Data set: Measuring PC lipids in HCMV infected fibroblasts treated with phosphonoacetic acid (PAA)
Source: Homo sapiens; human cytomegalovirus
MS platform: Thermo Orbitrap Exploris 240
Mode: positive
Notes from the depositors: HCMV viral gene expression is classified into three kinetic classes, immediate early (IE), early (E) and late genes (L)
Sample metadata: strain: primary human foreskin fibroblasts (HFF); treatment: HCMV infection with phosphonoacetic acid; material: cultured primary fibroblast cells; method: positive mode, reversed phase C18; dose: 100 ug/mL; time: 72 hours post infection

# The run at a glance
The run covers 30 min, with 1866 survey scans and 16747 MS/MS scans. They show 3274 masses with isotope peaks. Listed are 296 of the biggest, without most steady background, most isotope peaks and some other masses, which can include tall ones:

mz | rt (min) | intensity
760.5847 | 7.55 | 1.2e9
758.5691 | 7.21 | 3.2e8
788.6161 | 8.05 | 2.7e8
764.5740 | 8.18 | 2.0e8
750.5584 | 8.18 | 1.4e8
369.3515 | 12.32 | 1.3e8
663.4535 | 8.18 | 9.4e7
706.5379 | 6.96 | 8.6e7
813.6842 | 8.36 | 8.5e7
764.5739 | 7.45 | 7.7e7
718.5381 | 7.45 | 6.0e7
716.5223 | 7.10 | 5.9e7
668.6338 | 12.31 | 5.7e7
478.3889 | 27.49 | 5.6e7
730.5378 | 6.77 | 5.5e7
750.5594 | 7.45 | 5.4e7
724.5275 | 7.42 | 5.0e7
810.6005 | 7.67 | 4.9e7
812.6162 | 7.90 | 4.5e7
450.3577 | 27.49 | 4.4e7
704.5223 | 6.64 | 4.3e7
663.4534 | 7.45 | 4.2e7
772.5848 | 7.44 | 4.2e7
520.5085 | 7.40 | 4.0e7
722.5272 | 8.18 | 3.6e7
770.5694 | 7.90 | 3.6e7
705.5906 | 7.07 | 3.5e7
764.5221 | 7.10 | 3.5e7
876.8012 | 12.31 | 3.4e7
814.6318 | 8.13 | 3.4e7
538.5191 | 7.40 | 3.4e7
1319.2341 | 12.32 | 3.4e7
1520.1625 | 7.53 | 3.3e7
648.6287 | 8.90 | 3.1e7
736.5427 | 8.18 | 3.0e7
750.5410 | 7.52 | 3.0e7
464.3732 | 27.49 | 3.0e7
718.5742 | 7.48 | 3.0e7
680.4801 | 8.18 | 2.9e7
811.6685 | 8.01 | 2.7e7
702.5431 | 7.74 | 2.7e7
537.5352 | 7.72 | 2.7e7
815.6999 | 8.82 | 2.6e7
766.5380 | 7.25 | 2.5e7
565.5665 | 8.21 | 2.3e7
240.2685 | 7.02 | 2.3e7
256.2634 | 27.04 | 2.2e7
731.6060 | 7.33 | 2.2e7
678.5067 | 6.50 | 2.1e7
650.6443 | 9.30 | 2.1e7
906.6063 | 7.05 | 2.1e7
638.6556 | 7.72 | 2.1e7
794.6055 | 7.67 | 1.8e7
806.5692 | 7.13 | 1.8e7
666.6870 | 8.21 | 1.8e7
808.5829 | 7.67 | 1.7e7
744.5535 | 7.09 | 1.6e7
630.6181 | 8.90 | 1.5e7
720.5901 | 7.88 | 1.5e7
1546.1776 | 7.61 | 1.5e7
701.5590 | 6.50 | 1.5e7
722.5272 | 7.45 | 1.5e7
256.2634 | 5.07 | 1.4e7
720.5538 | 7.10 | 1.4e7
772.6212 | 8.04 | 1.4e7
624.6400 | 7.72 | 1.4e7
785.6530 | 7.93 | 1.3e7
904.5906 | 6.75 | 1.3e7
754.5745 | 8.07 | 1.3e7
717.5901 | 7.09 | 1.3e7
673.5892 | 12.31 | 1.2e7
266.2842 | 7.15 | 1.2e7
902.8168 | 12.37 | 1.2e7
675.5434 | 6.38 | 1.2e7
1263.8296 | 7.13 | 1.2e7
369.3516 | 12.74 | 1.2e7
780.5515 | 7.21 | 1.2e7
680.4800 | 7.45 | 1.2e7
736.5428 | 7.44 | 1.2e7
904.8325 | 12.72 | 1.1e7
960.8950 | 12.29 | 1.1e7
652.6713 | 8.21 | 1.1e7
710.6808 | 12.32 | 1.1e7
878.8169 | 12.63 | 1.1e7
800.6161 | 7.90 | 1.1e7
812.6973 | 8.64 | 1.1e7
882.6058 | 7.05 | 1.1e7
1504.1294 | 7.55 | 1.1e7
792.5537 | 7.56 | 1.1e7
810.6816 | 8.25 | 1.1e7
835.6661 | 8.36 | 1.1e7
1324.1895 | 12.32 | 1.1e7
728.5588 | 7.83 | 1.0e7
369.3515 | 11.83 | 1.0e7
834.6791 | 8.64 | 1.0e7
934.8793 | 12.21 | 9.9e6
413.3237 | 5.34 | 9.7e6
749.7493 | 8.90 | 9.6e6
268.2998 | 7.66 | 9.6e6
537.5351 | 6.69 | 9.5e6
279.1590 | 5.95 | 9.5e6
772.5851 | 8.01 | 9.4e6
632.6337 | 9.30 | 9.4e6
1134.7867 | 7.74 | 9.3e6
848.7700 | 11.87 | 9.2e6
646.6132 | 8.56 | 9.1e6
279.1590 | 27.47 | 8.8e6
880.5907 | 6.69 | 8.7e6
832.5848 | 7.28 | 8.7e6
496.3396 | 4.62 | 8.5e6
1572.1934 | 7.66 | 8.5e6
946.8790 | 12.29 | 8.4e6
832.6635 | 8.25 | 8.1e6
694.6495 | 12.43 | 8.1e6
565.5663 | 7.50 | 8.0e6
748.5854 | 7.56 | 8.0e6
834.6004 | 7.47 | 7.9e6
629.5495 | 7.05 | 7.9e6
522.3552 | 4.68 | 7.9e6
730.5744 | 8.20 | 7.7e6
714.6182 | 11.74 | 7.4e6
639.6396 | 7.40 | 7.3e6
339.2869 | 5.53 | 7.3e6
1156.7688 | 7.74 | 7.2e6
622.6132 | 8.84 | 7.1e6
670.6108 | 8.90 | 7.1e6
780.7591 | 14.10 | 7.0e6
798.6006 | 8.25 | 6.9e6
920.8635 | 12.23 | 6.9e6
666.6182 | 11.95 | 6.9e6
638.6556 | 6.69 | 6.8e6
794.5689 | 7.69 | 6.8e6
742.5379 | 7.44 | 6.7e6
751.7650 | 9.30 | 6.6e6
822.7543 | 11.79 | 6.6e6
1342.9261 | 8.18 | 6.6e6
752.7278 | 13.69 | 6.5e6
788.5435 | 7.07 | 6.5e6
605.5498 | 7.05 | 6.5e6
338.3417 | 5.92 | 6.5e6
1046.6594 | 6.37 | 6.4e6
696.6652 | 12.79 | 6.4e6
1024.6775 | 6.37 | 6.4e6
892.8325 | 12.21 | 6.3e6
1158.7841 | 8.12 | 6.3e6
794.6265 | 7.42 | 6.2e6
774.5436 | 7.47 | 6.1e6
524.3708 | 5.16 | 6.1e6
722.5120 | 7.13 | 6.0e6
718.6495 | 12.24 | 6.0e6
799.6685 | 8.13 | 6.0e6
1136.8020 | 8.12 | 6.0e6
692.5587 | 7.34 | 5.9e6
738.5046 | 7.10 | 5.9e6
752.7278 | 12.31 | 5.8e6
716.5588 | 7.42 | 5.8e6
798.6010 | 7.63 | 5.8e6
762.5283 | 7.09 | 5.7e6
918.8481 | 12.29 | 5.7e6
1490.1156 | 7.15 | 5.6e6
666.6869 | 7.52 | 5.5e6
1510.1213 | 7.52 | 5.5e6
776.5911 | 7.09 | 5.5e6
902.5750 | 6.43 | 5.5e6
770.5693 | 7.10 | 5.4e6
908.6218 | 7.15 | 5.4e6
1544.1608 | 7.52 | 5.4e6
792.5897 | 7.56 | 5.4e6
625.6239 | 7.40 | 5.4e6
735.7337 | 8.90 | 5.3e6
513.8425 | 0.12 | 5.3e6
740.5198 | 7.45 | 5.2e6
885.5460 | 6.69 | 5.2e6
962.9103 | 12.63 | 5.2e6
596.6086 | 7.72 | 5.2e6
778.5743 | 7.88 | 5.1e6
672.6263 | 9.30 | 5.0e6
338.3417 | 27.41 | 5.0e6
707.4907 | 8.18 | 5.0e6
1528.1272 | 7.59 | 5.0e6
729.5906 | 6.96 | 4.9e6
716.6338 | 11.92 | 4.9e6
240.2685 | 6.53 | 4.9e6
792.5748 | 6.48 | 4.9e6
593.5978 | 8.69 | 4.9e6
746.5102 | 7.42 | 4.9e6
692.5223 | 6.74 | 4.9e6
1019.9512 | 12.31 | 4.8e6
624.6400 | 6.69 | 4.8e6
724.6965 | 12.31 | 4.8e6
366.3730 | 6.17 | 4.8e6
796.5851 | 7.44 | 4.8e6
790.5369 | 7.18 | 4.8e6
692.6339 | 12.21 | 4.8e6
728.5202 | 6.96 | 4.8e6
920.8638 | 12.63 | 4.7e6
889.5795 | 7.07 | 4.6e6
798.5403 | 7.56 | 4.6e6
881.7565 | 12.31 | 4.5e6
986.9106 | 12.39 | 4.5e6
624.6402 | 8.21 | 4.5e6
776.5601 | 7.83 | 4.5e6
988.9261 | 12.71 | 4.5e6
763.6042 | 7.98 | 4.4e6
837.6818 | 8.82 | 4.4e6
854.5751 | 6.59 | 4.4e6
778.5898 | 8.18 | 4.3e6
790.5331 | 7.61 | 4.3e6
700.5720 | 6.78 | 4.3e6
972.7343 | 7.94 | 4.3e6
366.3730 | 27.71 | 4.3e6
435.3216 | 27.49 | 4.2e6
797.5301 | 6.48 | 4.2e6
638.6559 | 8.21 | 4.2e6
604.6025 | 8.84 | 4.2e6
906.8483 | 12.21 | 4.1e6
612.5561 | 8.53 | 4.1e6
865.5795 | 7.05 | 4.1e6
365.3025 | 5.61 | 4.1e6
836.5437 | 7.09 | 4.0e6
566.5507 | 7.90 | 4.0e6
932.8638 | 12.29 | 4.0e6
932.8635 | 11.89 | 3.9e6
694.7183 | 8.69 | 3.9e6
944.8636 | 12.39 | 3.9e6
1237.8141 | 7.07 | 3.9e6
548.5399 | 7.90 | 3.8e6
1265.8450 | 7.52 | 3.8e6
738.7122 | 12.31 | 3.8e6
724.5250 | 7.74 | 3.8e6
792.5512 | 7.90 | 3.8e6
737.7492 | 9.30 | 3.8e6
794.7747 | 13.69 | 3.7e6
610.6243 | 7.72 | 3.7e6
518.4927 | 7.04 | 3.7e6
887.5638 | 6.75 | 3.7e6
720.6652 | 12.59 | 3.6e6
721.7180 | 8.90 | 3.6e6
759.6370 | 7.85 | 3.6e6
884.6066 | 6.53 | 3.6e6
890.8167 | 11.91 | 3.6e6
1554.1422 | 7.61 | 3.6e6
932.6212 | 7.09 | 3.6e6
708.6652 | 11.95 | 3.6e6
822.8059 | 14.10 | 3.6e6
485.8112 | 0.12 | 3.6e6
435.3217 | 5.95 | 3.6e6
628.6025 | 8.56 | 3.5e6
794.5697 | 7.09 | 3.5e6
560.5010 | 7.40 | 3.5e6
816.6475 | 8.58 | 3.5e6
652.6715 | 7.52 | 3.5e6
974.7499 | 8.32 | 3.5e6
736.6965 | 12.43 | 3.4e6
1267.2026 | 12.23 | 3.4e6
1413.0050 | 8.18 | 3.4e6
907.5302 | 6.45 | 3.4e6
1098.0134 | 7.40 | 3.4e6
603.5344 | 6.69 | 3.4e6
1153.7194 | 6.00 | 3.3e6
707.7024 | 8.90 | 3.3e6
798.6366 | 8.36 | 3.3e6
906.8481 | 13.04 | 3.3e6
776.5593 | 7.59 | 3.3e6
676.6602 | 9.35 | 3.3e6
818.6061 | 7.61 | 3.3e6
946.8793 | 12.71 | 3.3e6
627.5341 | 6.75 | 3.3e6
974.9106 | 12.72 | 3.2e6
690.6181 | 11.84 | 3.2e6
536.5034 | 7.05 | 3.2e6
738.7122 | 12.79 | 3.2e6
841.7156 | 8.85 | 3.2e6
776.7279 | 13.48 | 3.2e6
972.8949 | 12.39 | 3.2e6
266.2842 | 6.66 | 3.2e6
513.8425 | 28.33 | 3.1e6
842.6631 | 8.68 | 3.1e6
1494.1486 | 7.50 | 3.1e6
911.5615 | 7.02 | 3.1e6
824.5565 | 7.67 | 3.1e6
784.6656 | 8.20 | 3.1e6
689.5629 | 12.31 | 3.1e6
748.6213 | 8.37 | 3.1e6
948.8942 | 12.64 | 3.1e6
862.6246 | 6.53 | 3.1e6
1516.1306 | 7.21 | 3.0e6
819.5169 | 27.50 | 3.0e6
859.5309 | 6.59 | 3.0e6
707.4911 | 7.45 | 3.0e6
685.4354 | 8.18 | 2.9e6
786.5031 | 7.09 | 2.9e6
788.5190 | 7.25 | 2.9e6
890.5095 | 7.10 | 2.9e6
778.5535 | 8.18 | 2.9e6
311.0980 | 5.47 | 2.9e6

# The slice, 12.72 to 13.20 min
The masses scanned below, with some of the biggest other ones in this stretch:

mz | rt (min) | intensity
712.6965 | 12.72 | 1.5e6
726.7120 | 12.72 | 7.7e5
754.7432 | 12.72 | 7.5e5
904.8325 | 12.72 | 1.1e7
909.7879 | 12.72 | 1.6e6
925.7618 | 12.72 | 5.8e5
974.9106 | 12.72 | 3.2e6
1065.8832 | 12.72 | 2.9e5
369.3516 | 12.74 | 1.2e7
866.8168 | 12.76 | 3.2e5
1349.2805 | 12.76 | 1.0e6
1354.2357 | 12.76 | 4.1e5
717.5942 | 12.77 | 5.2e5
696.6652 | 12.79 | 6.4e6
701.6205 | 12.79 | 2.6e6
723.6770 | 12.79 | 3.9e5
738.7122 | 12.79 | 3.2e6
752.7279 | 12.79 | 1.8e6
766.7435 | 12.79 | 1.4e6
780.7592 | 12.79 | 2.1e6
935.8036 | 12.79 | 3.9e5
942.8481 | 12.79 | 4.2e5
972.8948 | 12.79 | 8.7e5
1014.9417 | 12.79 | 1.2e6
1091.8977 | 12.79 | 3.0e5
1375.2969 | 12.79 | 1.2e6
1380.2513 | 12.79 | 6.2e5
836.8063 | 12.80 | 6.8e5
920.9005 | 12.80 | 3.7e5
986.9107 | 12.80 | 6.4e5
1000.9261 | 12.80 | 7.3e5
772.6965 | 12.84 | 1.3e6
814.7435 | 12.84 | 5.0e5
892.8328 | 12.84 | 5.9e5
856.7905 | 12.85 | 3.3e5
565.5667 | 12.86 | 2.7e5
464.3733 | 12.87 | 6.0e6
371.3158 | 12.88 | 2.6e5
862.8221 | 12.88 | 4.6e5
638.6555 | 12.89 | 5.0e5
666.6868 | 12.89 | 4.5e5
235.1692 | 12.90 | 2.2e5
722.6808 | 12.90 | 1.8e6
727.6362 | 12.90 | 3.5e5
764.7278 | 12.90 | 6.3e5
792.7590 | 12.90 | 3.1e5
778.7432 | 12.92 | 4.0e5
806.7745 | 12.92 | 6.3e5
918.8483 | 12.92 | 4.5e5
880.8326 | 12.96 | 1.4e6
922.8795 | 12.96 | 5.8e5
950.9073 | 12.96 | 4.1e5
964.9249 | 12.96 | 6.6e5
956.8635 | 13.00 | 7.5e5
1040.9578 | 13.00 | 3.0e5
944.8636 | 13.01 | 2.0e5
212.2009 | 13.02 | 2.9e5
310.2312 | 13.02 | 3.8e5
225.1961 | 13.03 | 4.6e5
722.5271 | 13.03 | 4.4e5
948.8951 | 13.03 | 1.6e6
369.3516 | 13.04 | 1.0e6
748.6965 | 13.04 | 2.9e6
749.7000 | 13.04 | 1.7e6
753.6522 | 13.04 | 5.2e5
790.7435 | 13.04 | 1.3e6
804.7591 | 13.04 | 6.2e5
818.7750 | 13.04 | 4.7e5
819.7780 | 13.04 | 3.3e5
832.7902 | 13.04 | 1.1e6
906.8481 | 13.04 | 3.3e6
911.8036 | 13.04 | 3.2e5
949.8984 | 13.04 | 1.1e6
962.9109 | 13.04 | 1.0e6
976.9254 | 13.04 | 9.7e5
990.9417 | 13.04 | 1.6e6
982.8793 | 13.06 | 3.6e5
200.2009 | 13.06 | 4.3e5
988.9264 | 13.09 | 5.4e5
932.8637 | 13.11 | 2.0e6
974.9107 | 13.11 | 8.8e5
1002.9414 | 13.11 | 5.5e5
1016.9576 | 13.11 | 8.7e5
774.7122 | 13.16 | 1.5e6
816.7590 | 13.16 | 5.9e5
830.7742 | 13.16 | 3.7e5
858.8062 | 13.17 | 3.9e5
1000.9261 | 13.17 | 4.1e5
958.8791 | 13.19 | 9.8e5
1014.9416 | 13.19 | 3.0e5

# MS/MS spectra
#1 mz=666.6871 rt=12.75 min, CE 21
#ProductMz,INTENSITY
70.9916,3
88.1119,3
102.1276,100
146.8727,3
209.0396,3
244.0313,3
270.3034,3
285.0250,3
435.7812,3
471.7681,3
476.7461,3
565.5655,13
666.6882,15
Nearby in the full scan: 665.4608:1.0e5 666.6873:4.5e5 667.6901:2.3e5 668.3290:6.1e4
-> Ranked ion formulas (unconfirmed): C42H88N3O2+ 0.47.

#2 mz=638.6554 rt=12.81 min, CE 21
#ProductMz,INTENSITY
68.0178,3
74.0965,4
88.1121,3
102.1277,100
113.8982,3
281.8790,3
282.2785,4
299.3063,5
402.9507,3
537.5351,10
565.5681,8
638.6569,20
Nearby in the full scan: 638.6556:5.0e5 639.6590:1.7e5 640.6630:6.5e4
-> Ranked ion formulas (unconfirmed): C40H84N3O2+ 0.63. Assuming C40H84N3O2+: assigned ions: 565.5681 C36H73N2O2+, 537.5351 C34H69N2O2+, 299.3063 C18H39N2O+, 282.2785 C18H36NO+, 102.1277 C6H16N+.

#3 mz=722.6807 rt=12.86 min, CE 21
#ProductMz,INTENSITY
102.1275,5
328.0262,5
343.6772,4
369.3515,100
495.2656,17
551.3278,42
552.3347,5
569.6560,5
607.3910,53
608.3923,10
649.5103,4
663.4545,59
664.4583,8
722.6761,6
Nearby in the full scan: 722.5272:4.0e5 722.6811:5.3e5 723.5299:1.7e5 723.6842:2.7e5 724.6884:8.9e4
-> [M+NH4]+ of CE 22:2, C49H84O2 (rule-based lipid annotation).
Peak assignments:
102.1275 C6H16N+
369.3515 C27H45+
722.6761 C49H88NO2+ (precursor)

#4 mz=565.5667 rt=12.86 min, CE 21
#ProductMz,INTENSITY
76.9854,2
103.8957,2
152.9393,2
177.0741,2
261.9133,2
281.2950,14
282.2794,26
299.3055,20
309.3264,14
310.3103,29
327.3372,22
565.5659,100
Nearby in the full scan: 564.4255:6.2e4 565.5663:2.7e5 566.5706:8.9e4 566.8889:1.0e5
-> The ion is C36H73N2O2+.
Peak assignments:
281.2950 C18H37N2+
282.2794 C18H36NO+
299.3055 C18H39N2O+
309.3264 C20H41N2+
310.3103 C20H40NO+
327.3372 C20H43N2O+
565.5659 C36H73N2O2+ (precursor)

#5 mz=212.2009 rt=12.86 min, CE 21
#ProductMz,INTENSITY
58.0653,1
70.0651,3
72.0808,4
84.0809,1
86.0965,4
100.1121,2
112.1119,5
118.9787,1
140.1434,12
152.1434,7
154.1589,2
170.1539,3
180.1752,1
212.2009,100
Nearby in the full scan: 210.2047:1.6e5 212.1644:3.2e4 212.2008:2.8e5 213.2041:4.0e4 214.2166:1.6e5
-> The ion is C13H26NO+.
Peak assignments:
58.0653 C3H8N+
70.0651 C4H8N+
72.0808 C4H10N+
84.0809 C5H10N+
86.0965 C5H12N+
100.1121 C6H14N+
112.1119 C7H14N+
140.1434 C9H18N+
152.1434 C10H18N+
154.1589 C10H20N+
170.1539 C10H20NO+
180.1752 C12H22N+
212.2009 C13H26NO+ (precursor)

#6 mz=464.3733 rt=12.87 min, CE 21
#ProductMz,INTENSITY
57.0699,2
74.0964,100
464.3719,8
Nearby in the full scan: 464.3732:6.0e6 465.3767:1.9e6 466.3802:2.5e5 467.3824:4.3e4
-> Tentative composition C28H50NO4+.
Peak assignments:
74.0964 C4H12N+
464.3719 C28H50NO4+ (precursor)

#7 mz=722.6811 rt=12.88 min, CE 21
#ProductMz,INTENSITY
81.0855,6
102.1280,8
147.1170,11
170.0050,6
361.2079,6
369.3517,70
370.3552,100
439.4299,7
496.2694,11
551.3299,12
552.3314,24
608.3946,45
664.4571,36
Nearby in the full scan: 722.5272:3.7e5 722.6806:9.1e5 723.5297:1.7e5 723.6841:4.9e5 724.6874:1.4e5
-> cholesteryl ester; CE 22:2; C49H84O2; [M+NH4]+.
Peak assignments:
102.1280 C6H16N+
147.1170 C11H15+
369.3517 C27H45+
439.4299 C32H55+

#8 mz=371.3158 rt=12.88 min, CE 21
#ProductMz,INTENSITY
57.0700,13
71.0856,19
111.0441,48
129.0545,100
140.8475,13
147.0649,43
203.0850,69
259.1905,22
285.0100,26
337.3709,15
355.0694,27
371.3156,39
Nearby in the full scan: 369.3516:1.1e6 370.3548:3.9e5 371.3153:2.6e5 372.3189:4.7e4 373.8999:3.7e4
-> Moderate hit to Di(2-ethylhexyl) adipate, O(CC(CC)CCCC)C(=O)CCCCC(=O)OCC(CC)CCCC; C22H42O4 as [M+H]+. The formula is firmer than the structure.
Peak assignments:
57.0700 C4H9+
71.0856 C5H11+
111.0441 C6H7O2+
129.0545 C6H9O3+
147.0649 C6H11O4+
259.1905 C14H27O4+
371.3156 C22H43O4+ (precursor)

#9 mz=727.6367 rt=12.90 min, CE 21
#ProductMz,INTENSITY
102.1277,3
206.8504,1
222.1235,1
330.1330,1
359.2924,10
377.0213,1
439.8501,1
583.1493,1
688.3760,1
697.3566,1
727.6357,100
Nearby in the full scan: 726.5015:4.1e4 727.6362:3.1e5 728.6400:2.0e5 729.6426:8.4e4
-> Comes out with scan 3, and together they fit one molecule, C49H84O2, as [M+NH4]+ there and [M+Na]+ here. Tentatively the lipid CE 22:2 (C49H84O2, [M+Na]+). This ion alone may not settle the call.
Peak assignments:
359.2924 C22H40NaO2+
727.6357 C49H84NaO2+ (precursor)

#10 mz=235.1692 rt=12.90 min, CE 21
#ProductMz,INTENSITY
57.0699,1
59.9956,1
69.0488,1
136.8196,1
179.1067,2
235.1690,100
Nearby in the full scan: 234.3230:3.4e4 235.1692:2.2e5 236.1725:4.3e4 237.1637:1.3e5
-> C15H23O2+; most likely C15H22O2 as [M+H]+. No structure assigned.
Peak assignments:
57.0699 C4H9+
179.1067 C11H15O2+
235.1690 C15H23O2+ (precursor)
Ranked candidates for C15H22O2 [M+H]+:
3,5-Di-tert-butylsalicylaldehyde, CC(C)(C)c1cc(C=O)c(O)c(C(C)(C)C)c1 27%
3,5-Ditert-butyl-4-hydroxybenzaldehyde, CC(C)(C)c1cc(C=O)cc(C(C)(C)C)c1O 10%
something else 63%

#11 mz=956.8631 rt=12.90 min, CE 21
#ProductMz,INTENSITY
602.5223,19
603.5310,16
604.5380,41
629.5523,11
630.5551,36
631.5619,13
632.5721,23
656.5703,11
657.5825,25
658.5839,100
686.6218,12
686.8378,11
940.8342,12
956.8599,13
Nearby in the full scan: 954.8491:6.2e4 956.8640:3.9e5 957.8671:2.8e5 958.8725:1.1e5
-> [M+NH4]+ of TG 58:4, C61H110O6 (rule-based lipid annotation).
Peak assignments:
632.5721 C41H76O4+•
657.5825 C43H77O4+
686.6218 C45H82O4+•
940.8342 C60H110NO6+
956.8599 C61H114NO6+ (precursor)

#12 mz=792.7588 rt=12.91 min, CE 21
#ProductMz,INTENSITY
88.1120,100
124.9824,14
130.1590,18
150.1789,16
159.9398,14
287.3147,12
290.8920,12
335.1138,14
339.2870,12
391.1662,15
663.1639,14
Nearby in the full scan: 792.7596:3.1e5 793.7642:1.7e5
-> Unassigned.

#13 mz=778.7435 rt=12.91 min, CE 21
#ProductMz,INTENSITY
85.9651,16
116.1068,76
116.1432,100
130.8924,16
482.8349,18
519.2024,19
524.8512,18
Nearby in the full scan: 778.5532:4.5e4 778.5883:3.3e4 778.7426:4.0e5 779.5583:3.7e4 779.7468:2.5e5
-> No confident match or formula.

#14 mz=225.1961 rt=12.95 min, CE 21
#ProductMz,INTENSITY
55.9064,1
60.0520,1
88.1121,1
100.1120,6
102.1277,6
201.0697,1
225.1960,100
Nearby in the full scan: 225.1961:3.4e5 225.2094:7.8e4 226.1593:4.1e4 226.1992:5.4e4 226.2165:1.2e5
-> C13H24N2O, seen as [M+H]+; assigned to Dicyclohexylurea, O=C(NC1CCCCC1)NC1CCCCC1. Class: Organic carbonic acids and derivatives.
Peak assignments:
88.1121 C5H14N+
100.1120 C6H14N+
102.1277 C6H16N+
225.1960 C13H25N2O+ (precursor)
Ranked candidates for C13H24N2O [M+H]+:
Dicyclohexylurea, O=C(NC1CCCCC1)NC1CCCCC1 92%
something else 8%

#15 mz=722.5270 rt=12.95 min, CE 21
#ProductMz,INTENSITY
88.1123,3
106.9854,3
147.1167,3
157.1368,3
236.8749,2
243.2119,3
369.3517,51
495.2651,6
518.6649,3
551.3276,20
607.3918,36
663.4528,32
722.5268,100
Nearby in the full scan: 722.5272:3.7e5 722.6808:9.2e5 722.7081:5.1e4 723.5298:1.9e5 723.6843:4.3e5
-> Neutral losses: C3H9N to 663.4528. The spectrum may be mixed.

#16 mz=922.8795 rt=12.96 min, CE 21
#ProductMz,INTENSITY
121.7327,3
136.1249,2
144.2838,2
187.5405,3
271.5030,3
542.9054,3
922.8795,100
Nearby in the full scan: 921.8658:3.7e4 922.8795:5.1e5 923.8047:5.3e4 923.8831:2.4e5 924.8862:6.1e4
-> Tentative composition C58H116NO6+. A better scan would help confirm this.

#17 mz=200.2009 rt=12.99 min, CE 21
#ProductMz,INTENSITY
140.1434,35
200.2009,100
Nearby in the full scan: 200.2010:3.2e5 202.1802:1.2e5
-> C12H26NO+; most likely C12H25NO as [M+H]+. No structure assigned.
Peak assignments:
140.1434 C9H18N+
200.2009 C12H26NO+ (precursor)

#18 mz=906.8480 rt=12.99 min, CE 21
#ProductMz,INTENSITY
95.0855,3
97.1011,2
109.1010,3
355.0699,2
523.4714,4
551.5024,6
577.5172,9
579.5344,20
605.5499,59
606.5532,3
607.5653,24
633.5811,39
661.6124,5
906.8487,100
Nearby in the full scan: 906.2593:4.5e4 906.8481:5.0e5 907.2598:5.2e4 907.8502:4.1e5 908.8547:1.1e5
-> Level 3: TG 54:1 | C57H108O6 | [M+NH4]+.
Peak assignments:
95.0855 C7H11+
97.1011 C7H13+
109.1010 C8H13+
523.4714 C33H63O4+
551.5024 C35H67O4+
579.5344 C37H71O4+
605.5499 C39H73O4+
607.5653 C39H75O4+
633.5811 C41H77O4+
661.6124 C43H81O4+
906.8487 C57H112NO6+ (precursor)

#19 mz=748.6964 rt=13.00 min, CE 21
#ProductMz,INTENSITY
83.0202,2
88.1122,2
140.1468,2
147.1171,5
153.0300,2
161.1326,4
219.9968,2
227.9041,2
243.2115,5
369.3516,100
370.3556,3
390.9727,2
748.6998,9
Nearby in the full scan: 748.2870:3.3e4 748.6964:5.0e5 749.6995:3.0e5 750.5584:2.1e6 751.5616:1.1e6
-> cholesteryl ester; CE 24:3; C51H86O2; [M+NH4]+.
Peak assignments:
147.1171 C11H15+
161.1326 C12H17+
243.2115 C18H27+
369.3516 C27H45+
748.6998 C51H90NO2+ (precursor)

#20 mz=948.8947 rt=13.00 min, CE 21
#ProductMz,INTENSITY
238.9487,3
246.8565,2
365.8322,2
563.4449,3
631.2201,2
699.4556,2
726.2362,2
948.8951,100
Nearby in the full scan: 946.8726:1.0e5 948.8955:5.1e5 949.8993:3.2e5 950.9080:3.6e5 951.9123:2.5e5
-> Tentative composition C60H118NO6+. A better scan would help confirm this.

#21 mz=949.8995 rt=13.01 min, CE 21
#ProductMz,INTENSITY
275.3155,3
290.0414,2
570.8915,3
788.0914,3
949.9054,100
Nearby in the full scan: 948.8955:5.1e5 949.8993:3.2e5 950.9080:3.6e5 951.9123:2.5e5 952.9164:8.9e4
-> Tentative composition C60H118NO6+. What was isolated is the M+1 isotope of that ion.

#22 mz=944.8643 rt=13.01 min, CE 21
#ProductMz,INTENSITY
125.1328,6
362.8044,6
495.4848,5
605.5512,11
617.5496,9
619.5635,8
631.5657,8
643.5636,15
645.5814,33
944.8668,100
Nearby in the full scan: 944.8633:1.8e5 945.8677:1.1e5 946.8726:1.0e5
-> Tentative composition C60H114NO6+.
Peak assignments:
125.1328 C9H17+
605.5512 C39H73O4+
617.5496 C40H73O4+
631.5657 C41H75O4+
645.5814 C42H77O4+
944.8668 C60H114NO6+ (precursor)

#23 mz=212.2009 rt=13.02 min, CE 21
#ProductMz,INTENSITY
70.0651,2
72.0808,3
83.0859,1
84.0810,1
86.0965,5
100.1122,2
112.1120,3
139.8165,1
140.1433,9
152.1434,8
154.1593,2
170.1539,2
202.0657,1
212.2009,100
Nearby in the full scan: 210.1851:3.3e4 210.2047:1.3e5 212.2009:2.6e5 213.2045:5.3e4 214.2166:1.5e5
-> The ion is C13H26NO+.
Peak assignments:
70.0651 C4H8N+
72.0808 C4H10N+
83.0859 C6H11+
84.0810 C5H10N+
86.0965 C5H12N+
100.1122 C6H14N+
112.1120 C7H14N+
140.1433 C9H18N+
152.1434 C10H18N+
154.1593 C10H20N+
170.1539 C10H20NO+
212.2009 C13H26NO+ (precursor)

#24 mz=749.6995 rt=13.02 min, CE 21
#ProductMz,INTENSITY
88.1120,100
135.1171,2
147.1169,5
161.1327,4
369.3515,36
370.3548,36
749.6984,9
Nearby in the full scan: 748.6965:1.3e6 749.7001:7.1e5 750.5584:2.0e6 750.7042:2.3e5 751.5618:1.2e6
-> The ion is C51H90NO2+. Class: Steroids and steroid derivatives. What was isolated is the M+1 isotope of that ion.

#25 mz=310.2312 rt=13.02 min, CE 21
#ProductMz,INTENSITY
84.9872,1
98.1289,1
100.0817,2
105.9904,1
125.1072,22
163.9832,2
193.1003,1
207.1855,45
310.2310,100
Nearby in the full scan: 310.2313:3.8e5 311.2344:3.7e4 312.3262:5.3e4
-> Tentative composition C17H32N3S+. A better scan would help confirm this.
Peak assignments:
125.1072 C7H13N2+
207.1855 C13H23N2+
310.2310 C17H32N3S+ (precursor)
Ranked candidates for C17H31N3S [M+H]+:
N,N'-dicyclohexylthiomorpholine-4-carboximidamide, C1CCC(N=C(NC2CCCCC2)N2CCSCC2)CC1 17%
something else 83%

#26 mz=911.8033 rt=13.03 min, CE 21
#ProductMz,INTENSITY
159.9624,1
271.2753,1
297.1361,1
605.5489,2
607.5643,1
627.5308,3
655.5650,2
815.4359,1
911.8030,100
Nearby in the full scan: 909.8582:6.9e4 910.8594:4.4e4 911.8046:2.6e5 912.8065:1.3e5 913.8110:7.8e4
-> Comes out with scan 18, and together they fit one molecule, C57H108O6, as [M+NH4]+ there and [M+Na]+ here. That would make the ion C57H108NaO6+.
Peak assignments:
627.5308 C39H72NaO4+
655.5650 C41H76NaO4+
911.8030 C57H108NaO6+ (precursor)

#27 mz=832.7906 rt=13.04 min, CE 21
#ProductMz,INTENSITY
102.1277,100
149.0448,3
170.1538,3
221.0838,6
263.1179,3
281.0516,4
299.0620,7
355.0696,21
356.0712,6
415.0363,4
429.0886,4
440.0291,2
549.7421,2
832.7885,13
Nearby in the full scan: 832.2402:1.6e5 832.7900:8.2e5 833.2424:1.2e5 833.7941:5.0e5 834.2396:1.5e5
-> Likely siloxane background ion.

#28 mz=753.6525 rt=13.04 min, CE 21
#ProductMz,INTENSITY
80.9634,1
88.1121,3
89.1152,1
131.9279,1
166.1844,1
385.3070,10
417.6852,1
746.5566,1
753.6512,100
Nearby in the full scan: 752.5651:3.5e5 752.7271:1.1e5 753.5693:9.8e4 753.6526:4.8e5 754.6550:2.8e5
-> Appears at about the same time as scan 19, and the two masses fit one molecule, C51H86O2, as [M+NH4]+ there and [M+Na]+ here. Tentatively the lipid CE 24:3 (C51H86O2, [M+Na]+).
Peak assignments:
385.3070 C24H42NaO2+
753.6512 C51H86NaO2+ (precursor)

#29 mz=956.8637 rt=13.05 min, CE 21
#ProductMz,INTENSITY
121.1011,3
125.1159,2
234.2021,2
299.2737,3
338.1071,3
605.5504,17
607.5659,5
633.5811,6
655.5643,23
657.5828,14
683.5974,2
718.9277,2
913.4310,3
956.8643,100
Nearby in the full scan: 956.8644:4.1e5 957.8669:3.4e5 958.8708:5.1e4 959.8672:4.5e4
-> [M+NH4]+ of TG 58:4, C61H110O6 (rule-based lipid annotation).
Peak assignments:
121.1011 C9H13+
299.2737 C22H35+
605.5504 C39H73O4+
607.5659 C39H75O4+
633.5811 C41H77O4+
655.5643 C43H75O4+
657.5828 C43H77O4+
683.5974 C45H79O4+
956.8643 C61H114NO6+ (precursor)

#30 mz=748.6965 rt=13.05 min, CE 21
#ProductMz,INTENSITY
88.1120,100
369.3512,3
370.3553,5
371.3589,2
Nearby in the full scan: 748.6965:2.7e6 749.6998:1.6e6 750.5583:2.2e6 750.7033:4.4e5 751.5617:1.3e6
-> Tentative composition C51H90NO2+.

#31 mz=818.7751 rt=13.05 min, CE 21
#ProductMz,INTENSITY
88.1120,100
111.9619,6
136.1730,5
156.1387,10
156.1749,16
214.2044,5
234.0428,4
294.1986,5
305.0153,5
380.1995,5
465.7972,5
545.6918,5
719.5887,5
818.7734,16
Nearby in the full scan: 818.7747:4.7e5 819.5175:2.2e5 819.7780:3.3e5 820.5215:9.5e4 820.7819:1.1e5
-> Unassigned.

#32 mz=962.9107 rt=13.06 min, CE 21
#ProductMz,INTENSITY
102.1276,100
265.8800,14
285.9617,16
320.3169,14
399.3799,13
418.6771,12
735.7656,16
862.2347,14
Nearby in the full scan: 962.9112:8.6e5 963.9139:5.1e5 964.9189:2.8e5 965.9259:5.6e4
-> Tentative composition C61H120NO6+.

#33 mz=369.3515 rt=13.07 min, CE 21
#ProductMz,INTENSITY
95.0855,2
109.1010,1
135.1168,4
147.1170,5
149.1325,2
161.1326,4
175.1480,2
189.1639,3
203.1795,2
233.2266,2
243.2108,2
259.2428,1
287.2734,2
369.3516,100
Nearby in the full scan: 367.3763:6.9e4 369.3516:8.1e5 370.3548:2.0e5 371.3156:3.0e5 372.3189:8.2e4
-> The ion is C27H45+. Possibly formed in the source.
Peak assignments:
95.0855 C7H11+
109.1010 C8H13+
135.1168 C10H15+
147.1170 C11H15+
149.1325 C11H17+
161.1326 C12H17+
175.1480 C13H19+
189.1639 C14H21+
203.1795 C15H23+
233.2266 C17H29+
243.2108 C18H27+
259.2428 C19H31+
287.2734 C21H35+
369.3516 C27H45+ (precursor)

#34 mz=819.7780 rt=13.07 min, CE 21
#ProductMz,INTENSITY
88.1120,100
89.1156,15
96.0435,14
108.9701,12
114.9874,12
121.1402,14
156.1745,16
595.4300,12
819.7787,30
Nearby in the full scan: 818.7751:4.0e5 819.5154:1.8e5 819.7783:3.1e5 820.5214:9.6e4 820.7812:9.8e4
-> No annotation.

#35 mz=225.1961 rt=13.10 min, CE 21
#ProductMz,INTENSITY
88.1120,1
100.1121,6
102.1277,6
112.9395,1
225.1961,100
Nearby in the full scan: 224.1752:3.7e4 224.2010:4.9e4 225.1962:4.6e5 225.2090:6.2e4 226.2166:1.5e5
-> C13H24N2O, seen as [M+H]+; assigned to Dicyclohexylurea, O=C(NC1CCCCC1)NC1CCCCC1. Class: Organic carbonic acids and derivatives.
Peak assignments:
88.1120 C5H14N+
100.1121 C6H14N+
102.1277 C6H16N+
225.1961 C13H25N2O+ (precursor)
Ranked candidates for C13H24N2O [M+H]+:
Dicyclohexylurea, O=C(NC1CCCCC1)NC1CCCCC1 92%
something else 8%

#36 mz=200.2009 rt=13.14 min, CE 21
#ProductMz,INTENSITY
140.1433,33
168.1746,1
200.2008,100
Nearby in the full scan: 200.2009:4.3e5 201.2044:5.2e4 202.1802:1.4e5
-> C12H26NO+; most likely C12H25NO as [M+H]+. No structure assigned.
Peak assignments:
140.1433 C9H18N+
200.2008 C12H26NO+ (precursor)

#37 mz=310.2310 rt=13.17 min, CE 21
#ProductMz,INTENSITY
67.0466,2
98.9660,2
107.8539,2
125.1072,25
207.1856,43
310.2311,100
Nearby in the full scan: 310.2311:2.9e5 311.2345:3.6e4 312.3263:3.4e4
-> The ion is C17H32N3S+. A better scan would help confirm this.
Peak assignments:
125.1072 C7H13N2+
207.1856 C13H23N2+
310.2311 C17H32N3S+ (precursor)

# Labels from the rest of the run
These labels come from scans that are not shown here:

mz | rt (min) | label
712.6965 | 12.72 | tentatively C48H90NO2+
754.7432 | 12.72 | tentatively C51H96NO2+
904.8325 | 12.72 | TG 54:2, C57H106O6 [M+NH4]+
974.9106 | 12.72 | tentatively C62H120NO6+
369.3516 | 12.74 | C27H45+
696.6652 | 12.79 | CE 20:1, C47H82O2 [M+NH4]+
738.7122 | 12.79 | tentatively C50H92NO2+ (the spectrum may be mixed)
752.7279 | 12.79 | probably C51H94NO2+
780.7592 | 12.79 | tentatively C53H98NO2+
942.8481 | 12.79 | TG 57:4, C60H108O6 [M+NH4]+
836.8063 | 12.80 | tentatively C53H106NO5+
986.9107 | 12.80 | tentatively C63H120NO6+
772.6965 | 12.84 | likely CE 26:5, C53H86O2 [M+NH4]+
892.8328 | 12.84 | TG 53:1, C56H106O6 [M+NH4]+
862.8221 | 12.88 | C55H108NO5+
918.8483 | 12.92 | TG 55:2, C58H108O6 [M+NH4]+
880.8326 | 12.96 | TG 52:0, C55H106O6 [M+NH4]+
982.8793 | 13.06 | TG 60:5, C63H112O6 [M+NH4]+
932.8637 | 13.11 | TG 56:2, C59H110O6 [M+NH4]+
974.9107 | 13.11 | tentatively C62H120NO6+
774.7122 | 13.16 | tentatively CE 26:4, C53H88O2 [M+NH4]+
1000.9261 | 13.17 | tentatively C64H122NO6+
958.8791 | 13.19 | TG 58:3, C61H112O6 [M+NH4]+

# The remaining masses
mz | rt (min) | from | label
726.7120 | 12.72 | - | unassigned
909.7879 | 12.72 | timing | probably [M+Na]+ of the molecule that gives 904.8325 (TG 54:2)
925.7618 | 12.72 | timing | probably [M+K]+ of the molecule that gives 904.8325 (TG 54:2)
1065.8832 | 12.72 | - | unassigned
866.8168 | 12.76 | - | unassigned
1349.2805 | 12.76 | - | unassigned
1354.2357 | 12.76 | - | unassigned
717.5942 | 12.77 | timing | probably [M+K]+ of the molecule that gives 696.6652 (CE 20:1)
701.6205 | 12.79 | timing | probably [M+Na]+ of the molecule that gives 696.6652 (CE 20:1)
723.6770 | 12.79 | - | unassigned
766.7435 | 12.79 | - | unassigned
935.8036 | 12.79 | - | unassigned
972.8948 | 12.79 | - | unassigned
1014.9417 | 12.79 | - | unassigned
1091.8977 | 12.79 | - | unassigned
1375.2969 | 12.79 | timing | probably [2M+NH4]+ of the molecule that gives 696.6652 (CE 20:1)
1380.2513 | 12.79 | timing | probably [2M+Na]+ of the molecule that gives 696.6652 (CE 20:1)
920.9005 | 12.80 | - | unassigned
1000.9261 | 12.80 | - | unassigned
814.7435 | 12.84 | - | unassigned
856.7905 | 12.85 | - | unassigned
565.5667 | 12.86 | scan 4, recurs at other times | C36H73N2O2+ (perhaps background, or a peak's tail)
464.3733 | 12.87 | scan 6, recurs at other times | tentatively C28H50NO4+ (perhaps background, or a peak's tail)
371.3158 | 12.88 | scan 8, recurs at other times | tentatively Di(2-ethylhexyl) adipate or an isomer, C22H42O4 [M+H]+, usually a lab contaminant (perhaps background, or a peak's tail)
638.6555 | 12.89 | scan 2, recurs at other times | unassigned (perhaps background, or a peak's tail)
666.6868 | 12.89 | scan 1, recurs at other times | unassigned (perhaps background, or a peak's tail)
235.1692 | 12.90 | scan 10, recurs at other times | probably C15H22O2 [M+H]+ (perhaps background, or a peak's tail)
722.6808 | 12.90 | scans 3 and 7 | CE 22:2, C49H84O2 [M+NH4]+
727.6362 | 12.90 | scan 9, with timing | probably [M+Na]+ of the molecule that gives 722.6808 (CE 22:2)
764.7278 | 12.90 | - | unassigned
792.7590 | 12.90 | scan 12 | unassigned
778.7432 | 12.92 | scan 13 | unassigned
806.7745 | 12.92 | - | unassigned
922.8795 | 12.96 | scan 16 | tentatively C58H116NO6+
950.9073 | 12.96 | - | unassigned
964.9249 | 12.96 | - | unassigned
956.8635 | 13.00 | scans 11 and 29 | TG 58:4, C61H110O6 [M+NH4]+
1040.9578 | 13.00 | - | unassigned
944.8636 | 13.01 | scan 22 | tentatively C60H114NO6+
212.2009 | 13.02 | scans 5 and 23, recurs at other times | C13H26NO+ (perhaps background, or a peak's tail)
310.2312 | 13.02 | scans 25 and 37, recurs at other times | tentatively C17H32N3S+ (perhaps background, or a peak's tail)
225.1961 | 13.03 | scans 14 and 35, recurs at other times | Dicyclohexylurea, C13H24N2O [M+H]+, usually a lab contaminant (perhaps background, or a peak's tail)
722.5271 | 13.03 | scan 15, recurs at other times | unassigned (perhaps background, or a peak's tail)
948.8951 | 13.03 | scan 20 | tentatively C60H118NO6+
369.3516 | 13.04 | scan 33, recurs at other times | C27H45+ (perhaps background, or a peak's tail)
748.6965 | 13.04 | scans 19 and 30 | CE 24:3, C51H86O2 [M+NH4]+
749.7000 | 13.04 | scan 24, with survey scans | probably an isotope peak of 748.6965
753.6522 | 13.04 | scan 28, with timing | probably [M+Na]+ of the molecule that gives 748.6965 (CE 24:3)
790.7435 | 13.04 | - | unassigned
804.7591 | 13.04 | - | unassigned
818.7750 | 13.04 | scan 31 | unassigned
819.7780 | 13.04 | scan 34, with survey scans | probably an isotope peak of 818.7750
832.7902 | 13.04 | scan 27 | probably a siloxane background ion
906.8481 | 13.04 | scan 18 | TG 54:1, C57H108O6 [M+NH4]+
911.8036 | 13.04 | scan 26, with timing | probably [M+Na]+ of the molecule that gives 906.8481 (TG 54:1)
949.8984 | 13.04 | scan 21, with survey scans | probably an isotope peak of 948.8951
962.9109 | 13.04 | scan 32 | tentatively C61H120NO6+
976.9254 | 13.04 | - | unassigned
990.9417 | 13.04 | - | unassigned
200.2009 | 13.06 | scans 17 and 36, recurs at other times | probably C12H25NO [M+H]+ (perhaps background, or a peak's tail)
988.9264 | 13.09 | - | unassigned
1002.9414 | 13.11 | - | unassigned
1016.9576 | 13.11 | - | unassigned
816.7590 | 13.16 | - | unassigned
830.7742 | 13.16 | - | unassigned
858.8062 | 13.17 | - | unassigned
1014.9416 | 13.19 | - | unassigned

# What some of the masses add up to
- At 12.72 min, 3 masses probably come from one molecule, TG 54:2 (C57H106O6): 904.8325 [M+NH4]+, 909.7879 [M+Na]+ and 925.7618 [M+K]+.
- At 12.79 min, 5 masses probably come from one molecule, CE 20:1 (C47H82O2): 696.6652 [M+NH4]+, 701.6205 [M+Na]+, 717.5942 [M+K]+, 1380.2513 [2M+Na]+ and 1375.2969 [2M+NH4]+.
- At 12.90 min, 2 masses probably come from one molecule, CE 22:2 (C49H84O2): 722.6808 [M+NH4]+ and 727.6362 [M+Na]+.
- At 13.04 min, 2 masses probably come from one molecule, TG 54:1 (C57H108O6): 906.8481 [M+NH4]+ and 911.8036 [M+Na]+.
- At 13.04 min, 2 masses probably come from one molecule, CE 24:3 (C51H86O2): 748.6965 [M+NH4]+ and 753.6522 [M+Na]+.